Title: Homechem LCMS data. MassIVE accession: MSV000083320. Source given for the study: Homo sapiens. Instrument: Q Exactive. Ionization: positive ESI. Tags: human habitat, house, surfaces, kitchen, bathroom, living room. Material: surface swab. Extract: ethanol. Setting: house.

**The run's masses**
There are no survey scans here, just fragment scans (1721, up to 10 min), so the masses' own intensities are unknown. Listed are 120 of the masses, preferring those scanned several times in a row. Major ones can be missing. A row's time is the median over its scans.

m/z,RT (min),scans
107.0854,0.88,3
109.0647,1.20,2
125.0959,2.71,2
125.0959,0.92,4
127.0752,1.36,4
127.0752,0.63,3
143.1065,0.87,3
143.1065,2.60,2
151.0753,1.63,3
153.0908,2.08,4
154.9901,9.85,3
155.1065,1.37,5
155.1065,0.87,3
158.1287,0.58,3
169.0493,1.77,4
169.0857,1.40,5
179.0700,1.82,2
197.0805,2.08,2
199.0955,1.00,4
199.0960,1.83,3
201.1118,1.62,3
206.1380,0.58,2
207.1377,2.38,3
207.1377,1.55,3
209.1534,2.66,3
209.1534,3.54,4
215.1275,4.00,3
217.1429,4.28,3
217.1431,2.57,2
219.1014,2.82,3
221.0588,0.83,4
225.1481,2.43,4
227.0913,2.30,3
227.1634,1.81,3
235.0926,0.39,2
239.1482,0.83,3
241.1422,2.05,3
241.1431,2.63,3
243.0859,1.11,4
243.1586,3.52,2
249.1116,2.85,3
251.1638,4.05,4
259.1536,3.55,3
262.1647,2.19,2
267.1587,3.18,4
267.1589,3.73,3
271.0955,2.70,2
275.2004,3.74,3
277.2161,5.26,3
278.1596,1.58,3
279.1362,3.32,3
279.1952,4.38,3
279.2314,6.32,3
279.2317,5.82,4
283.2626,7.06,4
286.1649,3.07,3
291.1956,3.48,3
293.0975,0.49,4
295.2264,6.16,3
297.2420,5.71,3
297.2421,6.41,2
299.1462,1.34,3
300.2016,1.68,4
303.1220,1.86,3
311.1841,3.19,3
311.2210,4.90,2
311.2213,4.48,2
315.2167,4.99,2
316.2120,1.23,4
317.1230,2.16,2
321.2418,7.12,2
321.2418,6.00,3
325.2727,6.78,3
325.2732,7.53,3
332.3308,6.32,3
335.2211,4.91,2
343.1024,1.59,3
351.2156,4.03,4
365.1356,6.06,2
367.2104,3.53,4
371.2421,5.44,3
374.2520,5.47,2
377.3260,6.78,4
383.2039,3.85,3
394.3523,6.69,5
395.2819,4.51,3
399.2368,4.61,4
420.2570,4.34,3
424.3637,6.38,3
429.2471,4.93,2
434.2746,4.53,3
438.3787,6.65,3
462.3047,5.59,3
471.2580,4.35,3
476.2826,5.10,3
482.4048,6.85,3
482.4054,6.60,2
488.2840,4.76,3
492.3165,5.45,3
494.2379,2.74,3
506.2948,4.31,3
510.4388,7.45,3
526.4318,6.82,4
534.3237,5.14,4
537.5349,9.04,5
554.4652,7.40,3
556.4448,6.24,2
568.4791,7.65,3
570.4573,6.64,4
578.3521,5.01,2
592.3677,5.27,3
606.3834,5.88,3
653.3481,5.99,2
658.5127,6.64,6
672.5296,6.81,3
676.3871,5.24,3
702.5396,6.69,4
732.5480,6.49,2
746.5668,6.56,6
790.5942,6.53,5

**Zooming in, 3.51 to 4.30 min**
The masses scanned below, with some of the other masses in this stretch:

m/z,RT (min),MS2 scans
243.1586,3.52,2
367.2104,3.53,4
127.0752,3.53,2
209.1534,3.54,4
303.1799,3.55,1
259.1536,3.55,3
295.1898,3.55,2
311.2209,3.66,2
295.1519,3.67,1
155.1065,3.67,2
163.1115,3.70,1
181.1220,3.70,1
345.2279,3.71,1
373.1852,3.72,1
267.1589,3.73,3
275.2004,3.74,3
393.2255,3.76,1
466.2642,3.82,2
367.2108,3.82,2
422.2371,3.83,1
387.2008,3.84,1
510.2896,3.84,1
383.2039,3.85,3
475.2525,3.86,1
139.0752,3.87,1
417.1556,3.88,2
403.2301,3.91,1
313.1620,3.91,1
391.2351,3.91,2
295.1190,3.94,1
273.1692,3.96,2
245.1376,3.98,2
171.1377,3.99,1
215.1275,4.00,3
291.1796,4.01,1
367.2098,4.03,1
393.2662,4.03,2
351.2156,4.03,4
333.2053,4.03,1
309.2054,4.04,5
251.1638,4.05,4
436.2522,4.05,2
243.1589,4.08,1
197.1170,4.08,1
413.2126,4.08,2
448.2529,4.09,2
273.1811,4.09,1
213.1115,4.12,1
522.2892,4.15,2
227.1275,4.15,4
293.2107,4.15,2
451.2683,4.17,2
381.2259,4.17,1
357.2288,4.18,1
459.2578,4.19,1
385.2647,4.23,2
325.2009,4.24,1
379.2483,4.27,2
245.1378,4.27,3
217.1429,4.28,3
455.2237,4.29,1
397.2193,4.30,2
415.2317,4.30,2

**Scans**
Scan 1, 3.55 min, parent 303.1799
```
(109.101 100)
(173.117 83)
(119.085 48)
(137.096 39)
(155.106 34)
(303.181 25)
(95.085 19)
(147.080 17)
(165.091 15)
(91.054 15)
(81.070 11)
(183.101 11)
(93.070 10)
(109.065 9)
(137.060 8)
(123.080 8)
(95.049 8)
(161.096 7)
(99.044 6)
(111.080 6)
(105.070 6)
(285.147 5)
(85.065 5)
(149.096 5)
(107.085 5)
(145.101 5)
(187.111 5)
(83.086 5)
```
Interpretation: Likely formula C15H26O6 ([M+H]+, ion C15H27O6+). (p = 0.94).
Peaks:
  303.181 C15H27O6+ (precursor)
  187.111 C13H15O+
  183.101 C10H15O3+
  173.117 C9H17O3+
  165.091 C10H13O2+
  161.096 C11H13O+
  155.106 C9H15O2+
  149.096 C10H13O+
  147.080 C10H11O+
  145.101 C11H13+
  137.096 C9H13O+
  137.060 C8H9O2+
  119.085 C9H11+
  111.080 C7H11O+
  109.101 C8H13+
  109.065 C7H9O+
  107.085 C8H11+
  105.070 C8H9+
  99.044 C5H7O2+
  95.085 C7H11+
  95.049 C6H7O+
  93.070 C7H9+
  91.054 C7H7+
  85.065 C5H9O+
  83.086 C6H11+
  81.070 C6H9+

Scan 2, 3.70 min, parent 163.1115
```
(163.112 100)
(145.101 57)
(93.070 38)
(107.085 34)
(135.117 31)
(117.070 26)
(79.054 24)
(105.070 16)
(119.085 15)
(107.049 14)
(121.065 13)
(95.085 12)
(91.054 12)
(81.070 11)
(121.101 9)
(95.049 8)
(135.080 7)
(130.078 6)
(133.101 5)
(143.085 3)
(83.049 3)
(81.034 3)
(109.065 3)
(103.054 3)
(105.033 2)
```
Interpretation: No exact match. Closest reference: Dihydrojasmonic Acid, CCCCCC1C(=O)CCC1CC(=O)O ([M+H-2H2O]+ 177.1274), shifted by -14.0157 (-CH2). That gives C11H15O+. The link is tentative.
Peaks:
  163.112 C11H15O+ (precursor)
  145.101 C11H13+ (loss of H2O)
  135.117 C10H15+ (loss of CO)
  133.101 C10H13+ (loss of CH2O)
  121.065 C8H9O+ (loss of C3H6)
  119.085 C9H11+ (loss of C2H4O)
  117.070 C9H9+ (loss of C2H6O)
  109.065 C7H9O+ (loss of C4H6)
  107.085 C8H11+ (loss of C3H4O)
  107.049 C7H7O+ (loss of C4H8)
  105.070 C8H9+ (loss of C3H6O)
  103.054 C8H7+ (loss of C3H8O)
  95.085 C7H11+ (loss of C4H4O)
  95.049 C6H7O+ (loss of C5H8)
  93.070 C7H9+ (loss of C4H6O)
  91.054 C7H7+ (loss of C4H8O)
  83.049 C5H7O+ (loss of C6H8)
  81.070 C6H9+ (loss of C5H6O)
  81.034 C5H5O+ (loss of C6H10)
  79.054 C6H7+ (loss of C5H8O)

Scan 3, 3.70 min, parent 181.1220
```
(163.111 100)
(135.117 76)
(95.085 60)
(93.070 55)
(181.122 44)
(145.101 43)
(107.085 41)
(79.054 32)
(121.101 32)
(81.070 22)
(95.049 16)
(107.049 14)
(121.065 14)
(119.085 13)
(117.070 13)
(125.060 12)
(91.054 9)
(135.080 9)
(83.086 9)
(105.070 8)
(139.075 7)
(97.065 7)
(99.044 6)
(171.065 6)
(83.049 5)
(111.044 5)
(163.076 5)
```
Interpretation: Tentative: Dihydroactinidiolide (C11H16O2, [M+H]+), CC1(C)CCCC2(C)OC(=O)C=C12, or a close isomer. Compound class: Organoheterocyclic compounds / Benzofurans.
Peaks:
  181.122 C11H17O2+ (precursor)
  163.111 C11H15O+ (loss of H2O)
  145.101 C11H13+ (loss of 2 H2O)
  139.075 C8H11O2+ (loss of C3H6)
  135.117 C10H15+ (loss of CH2O2)
  125.060 C7H9O2+ (loss of C4H8)
  121.065 C8H9O+ (loss of C3H8O)
  119.085 C9H11+ (loss of C2H6O2)
  111.044 C6H7O2+ (loss of C5H10)
  107.085 C8H11+ (loss of C3H6O2)
  107.049 C7H7O+ (loss of C4H10O)
  105.070 C8H9+ (loss of C3H8O2)
  97.065 C6H9O+ (loss of C5H8O)
  95.085 C7H11+ (loss of C4H6O2)
  93.070 C7H9+ (loss of C4H8O2)
  91.054 C7H7+ (loss of C4H10O2)
  83.086 C6H11+ (loss of C5H6O2)
  81.070 C6H9+
  79.054 C6H7+

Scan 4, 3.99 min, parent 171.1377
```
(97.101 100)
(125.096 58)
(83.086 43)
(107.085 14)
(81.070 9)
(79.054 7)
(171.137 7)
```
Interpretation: Composition C10H19O2+; not identified further. (p = 1.00). Likely class: Fatty Acyls.
Peaks:
  171.137 C10H19O2+ (precursor)
  107.085 C8H11+
  97.101 C7H13+ (loss of C3H6O2)
  83.086 C6H11+ (loss of C4H8O2)
  81.070 C6H9+ (loss of C4H10O2)
  79.054 C6H7+

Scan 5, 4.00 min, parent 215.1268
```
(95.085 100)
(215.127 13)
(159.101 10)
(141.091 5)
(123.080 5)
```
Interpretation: Composition C11H19O4+; not identified further. May be an in-source fragment. (p = 1.00).
Peaks:
  215.127 C11H19O4+ (precursor)
  159.101 C8H15O3+ (loss of C3H4O)
  141.091 C8H13O2+ (loss of C3H6O2)
  95.085 C7H11+

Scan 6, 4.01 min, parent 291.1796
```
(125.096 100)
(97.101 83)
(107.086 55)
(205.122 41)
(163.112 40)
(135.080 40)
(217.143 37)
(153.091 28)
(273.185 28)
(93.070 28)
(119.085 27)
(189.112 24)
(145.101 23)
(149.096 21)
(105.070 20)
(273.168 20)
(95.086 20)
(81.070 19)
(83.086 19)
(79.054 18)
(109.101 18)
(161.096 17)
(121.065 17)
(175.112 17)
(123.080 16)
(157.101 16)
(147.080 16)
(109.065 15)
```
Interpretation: Likely formula C14H26O6 ([M+H]+, ion C14H27O6+). (p = 0.99).
Peaks:
  217.143 C11H21O4+ (loss of C3H6O2)
  205.122 C13H17O2+
  189.112 C9H17O4+
  175.112 C12H15O+
  163.112 C11H15O+
  161.096 C11H13O+
  157.101 C12H13+
  153.091 C9H13O2+
  149.096 C10H13O+
  147.080 C10H11O+
  145.101 C11H13+
  121.065 C8H9O+
  119.085 C9H11+
  109.101 C8H13+
  109.065 C7H9O+
  107.086 C8H11+
  105.070 C8H9+
  97.101 C7H13+
  95.086 C7H11+
  93.070 C7H9+
  83.086 C6H11+
  81.070 C6H9+
  79.054 C6H7+

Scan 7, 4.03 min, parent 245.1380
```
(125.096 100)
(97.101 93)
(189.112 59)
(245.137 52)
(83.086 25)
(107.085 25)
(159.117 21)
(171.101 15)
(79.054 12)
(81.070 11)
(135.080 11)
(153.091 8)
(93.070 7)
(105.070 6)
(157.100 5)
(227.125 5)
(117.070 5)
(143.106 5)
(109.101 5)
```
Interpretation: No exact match. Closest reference: Diethyl 2-methyl-3-oxosuccinate, CCOC(=O)C(=O)C(C)C(=O)OCC ([M+H]+ 203.0914), shifted by +42.0470 (+C3H6). Formula C12H20O5, [M+H]+. The link is tentative.
Peaks:
  245.137 C12H21O5+ (precursor)
  189.112 C9H17O4+ (loss of C3H4O)
  171.101 C9H15O3+ (loss of C3H6O2)
  153.091 C9H13O2+ (loss of C3H8O3)
  109.101 C8H13+
  107.085 C8H11+
  97.101 C7H13+
  93.070 C7H9+
  83.086 C6H11+
  81.070 C6H9+
  79.054 C6H7+

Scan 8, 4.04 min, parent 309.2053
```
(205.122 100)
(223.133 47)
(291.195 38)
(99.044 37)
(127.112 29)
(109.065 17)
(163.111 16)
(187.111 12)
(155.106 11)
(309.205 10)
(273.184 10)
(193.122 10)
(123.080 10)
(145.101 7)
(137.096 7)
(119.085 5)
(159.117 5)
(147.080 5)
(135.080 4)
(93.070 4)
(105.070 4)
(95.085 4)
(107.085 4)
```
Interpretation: Composition C18H29O4+; not identified further. (p = 0.99).
Peaks:
  309.205 C18H29O4+ (precursor)
  291.195 C18H27O3+ (loss of H2O)
  273.184 C18H25O2+ (loss of 2 H2O)
  223.133 C13H19O3+ (loss of C5H10O)
  205.122 C13H17O2+
  193.122 C12H17O2+
  163.111 C11H15O+
  159.117 C12H15+
  155.106 C9H15O2+
  147.080 C10H11O+
  145.101 C11H13+
  137.096 C9H13O+
  127.112 C8H15O+
  119.085 C9H11+
  109.065 C7H9O+
  107.085 C8H11+
  105.070 C8H9+
  99.044 C5H7O2+
  95.085 C7H11+
  93.070 C7H9+

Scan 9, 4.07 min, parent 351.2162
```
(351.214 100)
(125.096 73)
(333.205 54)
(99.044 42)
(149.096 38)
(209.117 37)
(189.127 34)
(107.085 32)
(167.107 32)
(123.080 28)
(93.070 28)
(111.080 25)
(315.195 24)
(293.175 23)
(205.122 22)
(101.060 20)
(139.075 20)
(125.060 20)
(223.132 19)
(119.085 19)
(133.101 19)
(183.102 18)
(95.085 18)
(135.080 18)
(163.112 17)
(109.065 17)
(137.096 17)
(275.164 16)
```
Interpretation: Composition C20H31O5+; not identified further. (p = 1.00).
Peaks:
  351.214 C20H31O5+ (precursor)
  333.205 C20H29O4+ (loss of H2O)
  315.195 C20H27O3+ (loss of 2 H2O)
  293.175 C17H25O4+ (loss of C3H6O)
  275.164 C17H23O3+ (loss of C3H8O2)
  223.132 C13H19O3+
  209.117 C12H17O3+
  205.122 C13H17O2+
  189.127 C13H17O+
  183.102 C10H15O3+
  167.107 C10H15O2+
  163.112 C11H15O+
  149.096 C10H13O+
  139.075 C8H11O2+
  137.096 C9H13O+
  133.101 C10H13+
  125.060 C7H9O2+
  119.085 C9H11+
  111.080 C7H11O+
  109.065 C7H9O+
  107.085 C8H11+
  101.060 C5H9O2+
  99.044 C5H7O2+
  95.085 C7H11+
  93.070 C7H9+

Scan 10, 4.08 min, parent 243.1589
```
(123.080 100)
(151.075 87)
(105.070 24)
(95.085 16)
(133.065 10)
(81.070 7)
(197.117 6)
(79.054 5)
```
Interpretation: Likely formula C13H22O4 ([M+H]+, ion C13H23O4+). (p = 0.92).
Peaks:
  197.117 C11H17O3+ (loss of C2H6O)
  133.065 C9H9O+
  105.070 C8H9+
  95.085 C7H11+
  81.070 C6H9+
  79.054 C6H7+

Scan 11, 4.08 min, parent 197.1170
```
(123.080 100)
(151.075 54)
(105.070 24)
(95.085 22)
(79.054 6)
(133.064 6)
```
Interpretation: Composition C11H17O3+; not identified further. (p = 1.00).
Peaks:
  151.075 C9H11O2+ (loss of C2H6O)
  133.064 C9H9O+
  105.070 C8H9+ (loss of C3H8O3)
  95.085 C7H11+
  79.054 C6H7+

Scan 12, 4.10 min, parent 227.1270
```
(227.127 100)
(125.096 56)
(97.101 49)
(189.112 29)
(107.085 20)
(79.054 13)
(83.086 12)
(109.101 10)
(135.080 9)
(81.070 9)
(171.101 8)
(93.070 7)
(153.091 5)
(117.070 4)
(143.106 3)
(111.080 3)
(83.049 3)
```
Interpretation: Composition C12H19O4+; not identified further. May be an in-source fragment. (p = 1.00).
Peaks:
  227.127 C12H19O4+ (precursor)
  189.112 C9H17O4+ (loss of C3H2)
  171.101 C9H15O3+ (loss of C3H4O)
  153.091 C9H13O2+ (loss of C3H6O2)
  143.106 C8H15O2+ (loss of C4H4O2)
  117.070 C9H9+
  111.080 C7H11O+
  109.101 C8H13+
  107.085 C8H11+
  97.101 C7H13+
  93.070 C7H9+
  83.086 C6H11+
  83.049 C5H7O+
  81.070 C6H9+
  79.054 C6H7+

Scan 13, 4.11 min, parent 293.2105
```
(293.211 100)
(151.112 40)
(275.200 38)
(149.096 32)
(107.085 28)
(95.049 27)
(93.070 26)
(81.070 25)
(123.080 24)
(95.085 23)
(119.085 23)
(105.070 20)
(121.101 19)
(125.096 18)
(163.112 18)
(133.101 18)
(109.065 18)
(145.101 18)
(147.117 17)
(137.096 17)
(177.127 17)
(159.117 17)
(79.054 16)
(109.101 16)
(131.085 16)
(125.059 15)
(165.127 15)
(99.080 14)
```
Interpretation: Composition C18H29O3+; not identified further. (p = 1.00). Likely class: Fatty Acyls.
Peaks:
  293.211 C18H29O3+ (precursor)
  275.200 C18H27O2+ (loss of H2O)
  177.127 C12H17O+
  165.127 C11H17O+
  163.112 C11H15O+
  159.117 C12H15+
  151.112 C10H15O+
  149.096 C10H13O+
  147.117 C11H15+
  145.101 C11H13+
  137.096 C9H13O+
  133.101 C10H13+
  131.085 C10H11+
  125.059 C7H9O2+
  119.085 C9H11+
  109.101 C8H13+
  109.065 C7H9O+
  107.085 C8H11+
  105.070 C8H9+
  99.080 C6H11O+
  95.085 C7H11+
  95.049 C6H7O+
  93.070 C7H9+
  81.070 C6H9+
  79.054 C6H7+

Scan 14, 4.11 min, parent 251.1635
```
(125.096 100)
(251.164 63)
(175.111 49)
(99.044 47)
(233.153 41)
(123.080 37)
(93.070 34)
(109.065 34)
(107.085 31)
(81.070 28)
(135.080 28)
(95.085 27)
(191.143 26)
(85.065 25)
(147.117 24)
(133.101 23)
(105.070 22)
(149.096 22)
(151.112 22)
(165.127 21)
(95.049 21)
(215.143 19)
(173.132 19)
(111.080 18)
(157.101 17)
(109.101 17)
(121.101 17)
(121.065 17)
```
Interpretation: Likely formula C15H22O3 ([M+H]+, ion C15H23O3+). (p = 0.79).
Peaks:
  251.164 C15H23O3+ (precursor)
  233.153 C15H21O2+ (loss of H2O)
  215.143 C15H19O+ (loss of 2 H2O)
  191.143 C13H19O+ (loss of C2H4O2)
  175.111 C12H15O+ (loss of C3H8O2)
  173.132 C13H17+ (loss of C2H6O3)
  165.127 C11H17O+ (loss of C4H6O2)
  157.101 C12H13+
  151.112 C10H15O+
  149.096 C10H13O+
  147.117 C11H15+
  133.101 C10H13+
  121.065 C8H9O+
  111.080 C7H11O+
  109.101 C8H13+
  109.065 C7H9O+
  107.085 C8H11+
  105.070 C8H9+
  99.044 C5H7O2+
  95.085 C7H11+
  95.049 C6H7O+
  93.070 C7H9+
  85.065 C5H9O+
  81.070 C6H9+

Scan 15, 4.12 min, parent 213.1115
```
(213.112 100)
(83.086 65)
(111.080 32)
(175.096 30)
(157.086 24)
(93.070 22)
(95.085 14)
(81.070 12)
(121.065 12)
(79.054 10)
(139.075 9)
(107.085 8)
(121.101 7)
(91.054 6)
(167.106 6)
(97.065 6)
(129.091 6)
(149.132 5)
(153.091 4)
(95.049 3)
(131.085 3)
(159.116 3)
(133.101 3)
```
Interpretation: Composition C11H17O4+; not identified further. (p = 0.99).
Peaks:
  213.112 C11H17O4+ (precursor)
  175.096 C8H15O4+ (loss of C3H2)
  167.106 C10H15O2+ (loss of CH2O2)
  157.086 C8H13O3+ (loss of C3H4O)
  153.091 C9H13O2+ (loss of C2H4O2)
  139.075 C8H11O2+ (loss of C3H6O2)
  133.101 C10H13+ (loss of CH4O4)
  131.085 C10H11+
  129.091 C7H13O2+ (loss of C4H4O2)
  121.065 C8H9O+ (loss of C3H8O3)
  111.080 C7H11O+
  107.085 C8H11+
  97.065 C6H9O+
  95.085 C7H11+
  95.049 C6H7O+
  93.070 C7H9+
  91.054 C7H7+
  83.086 C6H11+
  81.070 C6H9+
  79.054 C6H7+

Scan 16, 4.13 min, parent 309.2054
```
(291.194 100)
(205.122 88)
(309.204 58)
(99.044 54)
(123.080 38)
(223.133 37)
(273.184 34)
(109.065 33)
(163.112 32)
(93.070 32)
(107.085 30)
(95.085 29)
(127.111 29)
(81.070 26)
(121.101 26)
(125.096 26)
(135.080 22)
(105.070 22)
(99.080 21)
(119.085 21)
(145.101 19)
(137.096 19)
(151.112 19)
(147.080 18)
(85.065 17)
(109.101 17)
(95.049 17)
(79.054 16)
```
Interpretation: Composition C18H29O4+; not identified further. (p = 0.99).
Peaks:
  309.204 C18H29O4+ (precursor)
  291.194 C18H27O3+ (loss of H2O)
  273.184 C18H25O2+ (loss of 2 H2O)
  223.133 C13H19O3+ (loss of C5H10O)
  205.122 C13H17O2+
  163.112 C11H15O+
  151.112 C10H15O+
  147.080 C10H11O+
  145.101 C11H13+
  137.096 C9H13O+
  127.111 C8H15O+
  119.085 C9H11+
  109.101 C8H13+
  109.065 C7H9O+
  107.085 C8H11+
  105.070 C8H9+
  99.080 C6H11O+
  99.044 C5H7O2+
  95.085 C7H11+
  95.049 C6H7O+
  93.070 C7H9+
  85.065 C5H9O+
  81.070 C6H9+
  79.054 C6H7+

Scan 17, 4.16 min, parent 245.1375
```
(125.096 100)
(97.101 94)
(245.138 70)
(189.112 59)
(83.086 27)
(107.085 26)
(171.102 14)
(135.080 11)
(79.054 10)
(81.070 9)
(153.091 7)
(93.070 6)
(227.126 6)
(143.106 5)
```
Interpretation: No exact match. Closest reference: Diethyl 2-methyl-3-oxosuccinate, CCOC(=O)C(=O)C(C)C(=O)OCC ([M+H]+ 203.0914), shifted by +42.0470 (+C3H6). Likely C12H20O5, observed as [M+H]+. The link is tentative.
Peaks:
  245.138 C12H21O5+ (precursor)
  189.112 C9H17O4+ (loss of C3H4O)
  171.102 C9H15O3+ (loss of C3H6O2)
  153.091 C9H13O2+ (loss of C3H8O3)
  107.085 C8H11+
  97.101 C7H13+
  93.070 C7H9+
  83.086 C6H11+
  81.070 C6H9+
  79.054 C6H7+

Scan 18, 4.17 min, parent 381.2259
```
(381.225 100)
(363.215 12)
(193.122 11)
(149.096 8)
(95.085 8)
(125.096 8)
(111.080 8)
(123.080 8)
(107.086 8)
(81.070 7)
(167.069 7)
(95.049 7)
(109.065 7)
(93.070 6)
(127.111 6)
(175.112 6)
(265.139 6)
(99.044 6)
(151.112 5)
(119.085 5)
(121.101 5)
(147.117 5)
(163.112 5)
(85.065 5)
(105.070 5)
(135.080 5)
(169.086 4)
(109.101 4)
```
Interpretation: Formula only (level 4): ion C21H33O6+; adduct uncertain.
Peaks:
  381.225 C21H33O6+ (precursor)
  363.215 C21H31O5+ (loss of H2O)
  193.122 C12H17O2+
  175.112 C12H15O+
  169.086 C9H13O3+
  167.069 C9H11O3+
  163.112 C11H15O+
  151.112 C10H15O+
  149.096 C10H13O+
  147.117 C11H15+
  127.111 C8H15O+
  119.085 C9H11+
  111.080 C7H11O+
  109.101 C8H13+
  109.065 C7H9O+
  107.086 C8H11+
  105.070 C8H9+
  99.044 C5H7O2+
  95.085 C7H11+
  95.049 C6H7O+
  93.070 C7H9+
  85.065 C5H9O+
  81.070 C6H9+

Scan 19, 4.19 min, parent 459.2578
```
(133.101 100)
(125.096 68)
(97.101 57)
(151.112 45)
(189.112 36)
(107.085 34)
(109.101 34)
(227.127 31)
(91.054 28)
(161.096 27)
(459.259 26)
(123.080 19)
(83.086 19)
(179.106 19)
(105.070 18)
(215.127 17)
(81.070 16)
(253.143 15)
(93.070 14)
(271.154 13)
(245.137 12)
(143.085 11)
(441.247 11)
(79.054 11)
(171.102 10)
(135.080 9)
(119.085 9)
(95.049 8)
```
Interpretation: Tentative composition C23H39O9+. (p = 0.83).
Peaks:
  459.259 C23H39O9+ (precursor)
  441.247 C23H37O8+ (loss of H2O)
  271.154 C14H23O5+
  253.143 C14H21O4+
  245.137 C12H21O5+
  227.127 C12H19O4+
  215.127 C11H19O4+
  189.112 C9H17O4+
  179.106 C11H15O2+
  171.102 C9H15O3+
  161.096 C11H13O+
  151.112 C10H15O+
  143.085 C11H11+
  133.101 C10H13+
  119.085 C9H11+
  109.101 C8H13+
  107.085 C8H11+
  105.070 C8H9+
  97.101 C7H13+
  95.049 C6H7O+
  93.070 C7H9+
  91.054 C7H7+
  83.086 C6H11+
  81.070 C6H9+
  79.054 C6H7+

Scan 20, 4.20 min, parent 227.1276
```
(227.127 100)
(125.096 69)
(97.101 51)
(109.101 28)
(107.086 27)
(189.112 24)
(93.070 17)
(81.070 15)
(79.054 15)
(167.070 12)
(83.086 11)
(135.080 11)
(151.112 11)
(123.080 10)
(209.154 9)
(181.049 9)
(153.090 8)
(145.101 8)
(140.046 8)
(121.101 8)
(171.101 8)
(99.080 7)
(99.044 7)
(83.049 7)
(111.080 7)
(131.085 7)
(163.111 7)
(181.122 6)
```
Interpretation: Composition C12H19O4+; not identified further. May be an in-source fragment. (p = 1.00).
Peaks:
  227.127 C12H19O4+ (precursor)
  189.112 C9H17O4+ (loss of C3H2)
  181.122 C11H17O2+ (loss of CH2O2)
  171.101 C9H15O3+ (loss of C3H4O)
  167.070 C9H11O3+ (loss of C3H8O)
  163.111 C11H15O+ (loss of CH2O2 + H2O)
  153.090 C9H13O2+ (loss of C3H6O2)
  151.112 C10H15O+ (loss of C2H4O3)
  145.101 C11H13+
  140.046 C7H8O3+•
  131.085 C10H11+
  111.080 C7H11O+
  109.101 C8H13+
  107.086 C8H11+
  99.080 C6H11O+
  99.044 C5H7O2+
  97.101 C7H13+
  93.070 C7H9+
  83.086 C6H11+
  83.049 C5H7O+
  81.070 C6H9+
  79.054 C6H7+

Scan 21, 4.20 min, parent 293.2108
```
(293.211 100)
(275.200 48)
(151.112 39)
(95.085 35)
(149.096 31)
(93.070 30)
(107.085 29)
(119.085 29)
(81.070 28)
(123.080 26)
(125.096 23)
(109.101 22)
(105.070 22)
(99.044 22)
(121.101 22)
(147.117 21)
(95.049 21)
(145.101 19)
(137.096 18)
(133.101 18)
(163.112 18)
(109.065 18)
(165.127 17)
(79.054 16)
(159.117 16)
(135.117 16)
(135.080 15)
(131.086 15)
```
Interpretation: Composition C18H29O3+; not identified further. (p = 0.99).
Peaks:
  293.211 C18H29O3+ (precursor)
  275.200 C18H27O2+ (loss of H2O)
  165.127 C11H17O+
  163.112 C11H15O+
  159.117 C12H15+
  151.112 C10H15O+
  149.096 C10H13O+
  147.117 C11H15+
  145.101 C11H13+
  137.096 C9H13O+
  135.117 C10H15+
  133.101 C10H13+
  131.086 C10H11+
  119.085 C9H11+
  109.101 C8H13+
  109.065 C7H9O+
  107.085 C8H11+
  105.070 C8H9+
  99.044 C5H7O2+
  95.085 C7H11+
  95.049 C6H7O+
  93.070 C7H9+
  81.070 C6H9+
  79.054 C6H7+

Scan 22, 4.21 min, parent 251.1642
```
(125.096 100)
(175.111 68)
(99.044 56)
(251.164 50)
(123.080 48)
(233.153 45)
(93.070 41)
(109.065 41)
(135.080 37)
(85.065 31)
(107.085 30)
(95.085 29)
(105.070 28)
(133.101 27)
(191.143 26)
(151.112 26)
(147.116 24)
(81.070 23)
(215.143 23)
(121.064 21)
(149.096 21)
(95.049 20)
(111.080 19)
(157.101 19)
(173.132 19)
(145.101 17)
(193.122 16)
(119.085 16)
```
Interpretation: Likely formula C15H22O3 ([M+H]+, ion C15H23O3+). (p = 0.79).
Peaks:
  251.164 C15H23O3+ (precursor)
  233.153 C15H21O2+ (loss of H2O)
  215.143 C15H19O+ (loss of 2 H2O)
  193.122 C12H17O2+ (loss of C3H6O)
  191.143 C13H19O+ (loss of C2H4O2)
  175.111 C12H15O+ (loss of C3H8O2)
  173.132 C13H17+ (loss of C2H6O3)
  157.101 C12H13+
  151.112 C10H15O+
  149.096 C10H13O+
  147.116 C11H15+
  145.101 C11H13+
  133.101 C10H13+
  121.064 C8H9O+
  119.085 C9H11+
  111.080 C7H11O+
  109.065 C7H9O+
  107.085 C8H11+
  105.070 C8H9+
  99.044 C5H7O2+
  95.085 C7H11+
  95.049 C6H7O+
  93.070 C7H9+
  85.065 C5H9O+
  81.070 C6H9+

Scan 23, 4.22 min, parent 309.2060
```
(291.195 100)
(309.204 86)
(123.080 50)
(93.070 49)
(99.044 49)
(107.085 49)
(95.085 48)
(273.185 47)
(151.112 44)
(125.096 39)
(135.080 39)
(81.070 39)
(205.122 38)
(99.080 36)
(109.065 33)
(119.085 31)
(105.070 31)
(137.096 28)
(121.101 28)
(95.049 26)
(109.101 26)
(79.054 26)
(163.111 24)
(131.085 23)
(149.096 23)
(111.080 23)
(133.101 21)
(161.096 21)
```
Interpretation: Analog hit: FA 18:3;O2 | [M+H-H2O]+ | delta +15.9949 | +O. Ion formula C18H29O4+. The scaffold is a hypothesis.
Peaks:
  309.204 C18H29O4+ (precursor)
  291.195 C18H27O3+ (loss of H2O)
  163.111 C11H15O+
  161.096 C11H13O+
  151.112 C10H15O+
  149.096 C10H13O+
  137.096 C9H13O+
  133.101 C10H13+
  131.085 C10H11+
  119.085 C9H11+
  111.080 C7H11O+
  109.101 C8H13+
  109.065 C7H9O+
  107.085 C8H11+
  105.070 C8H9+
  99.080 C6H11O+
  99.044 C5H7O2+
  95.085 C7H11+
  95.049 C6H7O+
  93.070 C7H9+
  81.070 C6H9+
  79.054 C6H7+

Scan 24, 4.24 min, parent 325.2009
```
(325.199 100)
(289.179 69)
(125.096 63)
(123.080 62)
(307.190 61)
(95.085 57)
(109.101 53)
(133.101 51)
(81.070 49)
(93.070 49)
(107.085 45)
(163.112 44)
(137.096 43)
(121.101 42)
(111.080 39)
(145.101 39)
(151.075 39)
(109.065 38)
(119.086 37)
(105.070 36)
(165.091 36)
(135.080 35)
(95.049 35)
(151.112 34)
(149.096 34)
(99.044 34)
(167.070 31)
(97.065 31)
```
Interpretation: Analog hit: FA 18:3;O2 | [M+H-H2O]+ | delta +31.9898 | +O2. That gives C18H29O5+. Reads as two more oxygens. The scaffold is a hypothesis.
Peaks:
  325.199 C18H29O5+ (precursor)
  307.190 C18H27O4+ (loss of H2O)
  167.070 C9H11O3+
  165.091 C10H13O2+
  163.112 C11H15O+
  151.112 C10H15O+
  151.075 C9H11O2+
  149.096 C10H13O+
  145.101 C11H13+
  137.096 C9H13O+
  133.101 C10H13+
  119.086 C9H11+
  111.080 C7H11O+
  109.101 C8H13+
  109.065 C7H9O+
  107.085 C8H11+
  105.070 C8H9+
  99.044 C5H7O2+
  97.065 C6H9O+
  95.085 C7H11+
  95.049 C6H7O+
  93.070 C7H9+
  81.070 C6H9+

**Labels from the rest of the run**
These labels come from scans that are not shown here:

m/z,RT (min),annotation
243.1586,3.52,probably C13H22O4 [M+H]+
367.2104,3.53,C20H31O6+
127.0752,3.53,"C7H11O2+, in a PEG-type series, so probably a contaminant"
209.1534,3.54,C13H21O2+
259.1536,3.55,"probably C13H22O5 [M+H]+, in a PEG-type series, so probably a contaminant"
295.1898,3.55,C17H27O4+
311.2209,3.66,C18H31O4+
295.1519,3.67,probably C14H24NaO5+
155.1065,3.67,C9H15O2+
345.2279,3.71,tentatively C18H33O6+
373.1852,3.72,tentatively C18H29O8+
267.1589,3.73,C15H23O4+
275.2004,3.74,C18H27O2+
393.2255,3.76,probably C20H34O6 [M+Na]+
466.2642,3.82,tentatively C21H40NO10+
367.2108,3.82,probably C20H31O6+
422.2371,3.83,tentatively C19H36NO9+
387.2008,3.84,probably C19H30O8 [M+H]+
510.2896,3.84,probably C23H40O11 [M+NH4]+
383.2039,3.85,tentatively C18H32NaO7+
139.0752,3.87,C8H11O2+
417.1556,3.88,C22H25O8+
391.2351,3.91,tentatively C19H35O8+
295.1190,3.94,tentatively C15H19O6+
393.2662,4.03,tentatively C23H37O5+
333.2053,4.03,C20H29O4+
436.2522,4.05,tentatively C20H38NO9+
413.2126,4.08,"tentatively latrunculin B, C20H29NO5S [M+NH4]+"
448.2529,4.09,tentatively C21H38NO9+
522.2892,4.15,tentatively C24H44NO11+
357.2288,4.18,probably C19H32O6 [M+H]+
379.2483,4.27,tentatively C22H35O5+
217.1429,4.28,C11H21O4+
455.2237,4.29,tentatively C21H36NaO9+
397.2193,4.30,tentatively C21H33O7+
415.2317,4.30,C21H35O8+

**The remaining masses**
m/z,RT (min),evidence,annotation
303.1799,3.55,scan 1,"probably C15H26O6 [M+H]+, in a PEG-type series, so probably a contaminant"
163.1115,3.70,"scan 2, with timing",probably [M+H-H2O]+ of the molecule that gives 181.1220 (tentatively Dihydroactinidiolide or an isomer)
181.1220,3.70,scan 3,"tentatively Dihydroactinidiolide or an isomer, C11H16O2 [M+H]+"
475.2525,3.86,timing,probably [M+H-H2O]+ of the molecule that gives 510.2896 (C23H40O11)
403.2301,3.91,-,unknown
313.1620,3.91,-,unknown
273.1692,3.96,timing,probably [M+H-H2O]+ of the molecule that gives 291.1796 (C14H26O6)
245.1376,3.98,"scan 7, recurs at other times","probably C12H20O5 [M+H]+ (perhaps background, or a peak's tail)"
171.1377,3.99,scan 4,C10H19O2+
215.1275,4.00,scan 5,C11H19O4+
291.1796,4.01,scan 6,probably C14H26O6 [M+H]+
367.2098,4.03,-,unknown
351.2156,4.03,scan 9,C20H31O5+
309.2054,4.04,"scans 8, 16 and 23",C18H29O4+
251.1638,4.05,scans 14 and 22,probably C15H22O3 [M+H]+
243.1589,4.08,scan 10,probably C13H22O4 [M+H]+
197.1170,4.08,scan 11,C11H17O3+
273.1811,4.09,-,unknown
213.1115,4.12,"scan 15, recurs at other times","C11H17O4+ (perhaps background, or a peak's tail)"
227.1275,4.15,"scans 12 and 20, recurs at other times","C12H19O4+ (perhaps background, or a peak's tail)"
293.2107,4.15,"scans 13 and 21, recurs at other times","C18H29O3+ (perhaps background, or a peak's tail)"
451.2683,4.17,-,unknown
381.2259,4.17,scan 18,C21H33O6+
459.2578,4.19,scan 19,tentatively C23H39O9+
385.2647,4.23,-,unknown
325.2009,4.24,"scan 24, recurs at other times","C18H29O5+ (perhaps background, or a peak's tail)"
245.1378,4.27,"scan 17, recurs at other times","probably C12H20O5 [M+H]+ (perhaps background, or a peak's tail)"

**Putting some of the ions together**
- At 3.70 min, 2 masses probably come from one molecule, tentatively Dihydroactinidiolide or an isomer (C11H16O2): 181.1220 [M+H]+ and 163.1115 [M+H-H2O]+.
- At 3.84 min, 2 masses probably come from one molecule, C23H40O11: 510.2896 [M+NH4]+ and 475.2525 [M+H-H2O]+.
- At 4.01 min, 2 masses probably come from one molecule, C14H26O6: 291.1796 [M+H]+ and 273.1692 [M+H-H2O]+.